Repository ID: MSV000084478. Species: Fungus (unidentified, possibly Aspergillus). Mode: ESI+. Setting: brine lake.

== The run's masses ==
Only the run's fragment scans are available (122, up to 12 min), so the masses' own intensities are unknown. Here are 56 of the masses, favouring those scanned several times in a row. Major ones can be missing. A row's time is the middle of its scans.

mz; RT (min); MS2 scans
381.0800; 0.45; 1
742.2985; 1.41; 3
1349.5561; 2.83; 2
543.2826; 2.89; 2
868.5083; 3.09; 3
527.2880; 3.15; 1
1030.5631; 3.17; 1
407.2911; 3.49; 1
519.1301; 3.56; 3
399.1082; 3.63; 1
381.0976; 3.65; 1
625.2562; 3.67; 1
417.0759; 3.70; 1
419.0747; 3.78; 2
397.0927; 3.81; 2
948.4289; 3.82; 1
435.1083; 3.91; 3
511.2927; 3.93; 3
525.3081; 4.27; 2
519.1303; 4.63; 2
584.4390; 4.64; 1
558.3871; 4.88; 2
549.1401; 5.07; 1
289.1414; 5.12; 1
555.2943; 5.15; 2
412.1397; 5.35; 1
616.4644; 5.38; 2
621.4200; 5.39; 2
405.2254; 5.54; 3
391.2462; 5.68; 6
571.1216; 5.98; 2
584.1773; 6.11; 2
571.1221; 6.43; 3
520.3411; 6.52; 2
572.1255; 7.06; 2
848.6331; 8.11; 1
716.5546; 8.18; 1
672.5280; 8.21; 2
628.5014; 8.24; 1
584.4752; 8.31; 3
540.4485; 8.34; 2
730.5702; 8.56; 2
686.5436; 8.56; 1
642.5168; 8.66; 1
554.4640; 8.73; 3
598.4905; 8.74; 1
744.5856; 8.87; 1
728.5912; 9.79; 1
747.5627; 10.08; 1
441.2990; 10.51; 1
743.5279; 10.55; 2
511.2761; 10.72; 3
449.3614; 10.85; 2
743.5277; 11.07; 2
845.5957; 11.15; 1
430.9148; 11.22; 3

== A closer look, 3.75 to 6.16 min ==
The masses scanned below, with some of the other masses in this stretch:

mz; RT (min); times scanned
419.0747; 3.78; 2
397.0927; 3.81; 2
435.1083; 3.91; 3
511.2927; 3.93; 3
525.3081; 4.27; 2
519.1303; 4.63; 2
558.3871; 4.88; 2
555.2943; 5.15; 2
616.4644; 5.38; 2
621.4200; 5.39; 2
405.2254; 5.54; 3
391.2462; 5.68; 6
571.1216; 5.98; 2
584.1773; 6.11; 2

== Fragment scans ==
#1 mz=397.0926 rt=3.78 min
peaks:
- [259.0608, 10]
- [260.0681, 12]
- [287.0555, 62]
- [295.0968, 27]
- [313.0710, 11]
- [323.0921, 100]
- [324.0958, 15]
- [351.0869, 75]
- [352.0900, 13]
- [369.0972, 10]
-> C21H17O8+; most likely C21H16O8 as [M+H]+. No structure assigned. Confidence 0.92.
Chance of each structure for C21H16O8 [M+H]+: CC1=CC(=O)C2(O)C(=O)C3=C(O)C(=O)C4=C(Oc5cc(C)cc(O)c5O4)C3(C)C12: 0.26; CC1=CC(=O)C2(O)C(=O)C3=C(O)C(=O)C4=C(Oc5c(O)cc(C)cc5O4)C3(C)C12: 0.17; not listed: 0.57

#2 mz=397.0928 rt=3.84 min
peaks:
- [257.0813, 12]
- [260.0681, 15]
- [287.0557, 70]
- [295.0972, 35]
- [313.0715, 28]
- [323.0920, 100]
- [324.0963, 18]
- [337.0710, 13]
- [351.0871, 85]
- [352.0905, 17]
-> C21H17O8+; most likely C21H16O8 as [M+H]+. No structure assigned. Confidence 0.90.
Chance of each structure for C21H16O8 [M+H]+: CC1=CC(=O)C2(O)C(=O)C3=C(O)C(=O)C4=C(Oc5cc(C)cc(O)c5O4)C3(C)C12: 0.26; CC1=CC(=O)C2(O)C(=O)C3=C(O)C(=O)C4=C(Oc5c(O)cc(C)cc5O4)C3(C)C12: 0.17; not listed: 0.57

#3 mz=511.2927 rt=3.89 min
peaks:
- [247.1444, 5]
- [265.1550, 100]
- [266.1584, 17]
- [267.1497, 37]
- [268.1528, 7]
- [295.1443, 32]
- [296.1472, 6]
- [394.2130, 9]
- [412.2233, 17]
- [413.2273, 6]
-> C28H39N4O5+; most likely C28H38N4O5 as [M+H]+. No structure assigned. Confidence 0.99. Likely class: Polypeptides.
Chance of each structure for C28H38N4O5 [M+H]+: CC(C)C(N)C(=O)NC(Cc1ccccc1)C(=O)NC(Cc1ccccc1)C(=O)NC(C(=O)O)C(C)C (in silico): 0.22; not listed: 0.78

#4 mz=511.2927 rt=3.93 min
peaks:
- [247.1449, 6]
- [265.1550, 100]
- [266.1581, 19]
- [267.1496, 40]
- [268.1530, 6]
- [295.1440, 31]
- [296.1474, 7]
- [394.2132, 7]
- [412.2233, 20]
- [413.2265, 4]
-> C28H39N4O5+; most likely C28H38N4O5 as [M+H]+. No structure assigned. Confidence 0.99. Likely class: Polypeptides.
Chance of each structure for C28H38N4O5 [M+H]+: CC(C)C(N)C(=O)NC(Cc1ccccc1)C(=O)NC(Cc1ccccc1)C(=O)NC(C(=O)O)C(C)C (in silico): 0.22; not listed: 0.78

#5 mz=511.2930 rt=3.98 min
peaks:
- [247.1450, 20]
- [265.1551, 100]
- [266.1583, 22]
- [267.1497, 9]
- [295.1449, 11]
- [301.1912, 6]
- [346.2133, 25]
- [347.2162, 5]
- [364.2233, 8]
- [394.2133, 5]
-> C28H39N4O5+; most likely C28H38N4O5 as [M+H]+. No structure assigned. Confidence 0.95. Likely class: Polypeptides.
Chance of each structure for C28H38N4O5 [M+H]+: CC(C)C(N)C(=O)NC(Cc1ccccc1)C(=O)NC(Cc1ccccc1)C(=O)NC(C(=O)O)C(C)C (in silico): 0.22; not listed: 0.78

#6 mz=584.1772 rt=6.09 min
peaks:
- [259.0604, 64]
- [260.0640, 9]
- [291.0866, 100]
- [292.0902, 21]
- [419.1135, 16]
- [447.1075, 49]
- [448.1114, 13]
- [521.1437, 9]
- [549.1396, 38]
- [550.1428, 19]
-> C29H30NO12+; most likely C29H26O12 as [M+NH4]+. No structure assigned. Confidence 0.99.

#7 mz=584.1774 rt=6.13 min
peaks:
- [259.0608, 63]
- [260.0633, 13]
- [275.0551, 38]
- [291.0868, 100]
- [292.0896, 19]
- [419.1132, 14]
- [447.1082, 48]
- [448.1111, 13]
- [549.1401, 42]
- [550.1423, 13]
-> C29H30NO12+; most likely C29H26O12 as [M+NH4]+. No structure assigned. Confidence 0.98.

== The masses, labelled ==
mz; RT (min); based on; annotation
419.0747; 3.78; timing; probably [M+Na]+ of the molecule that gives 397.0927 (C21H16O8)
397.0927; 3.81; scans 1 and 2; probably C21H16O8 [M+H]+
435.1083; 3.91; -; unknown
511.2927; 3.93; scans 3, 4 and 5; probably C28H38N4O5 [M+H]+
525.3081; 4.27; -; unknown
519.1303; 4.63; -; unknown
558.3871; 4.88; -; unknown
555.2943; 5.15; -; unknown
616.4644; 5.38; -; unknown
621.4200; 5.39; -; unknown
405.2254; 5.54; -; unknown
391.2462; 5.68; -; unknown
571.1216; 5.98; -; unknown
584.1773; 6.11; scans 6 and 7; probably C29H26O12 [M+NH4]+

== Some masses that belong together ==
- At 3.81 min, 2 masses probably come from one molecule, C21H16O8: 397.0927 [M+H]+ and 419.0747 [M+Na]+.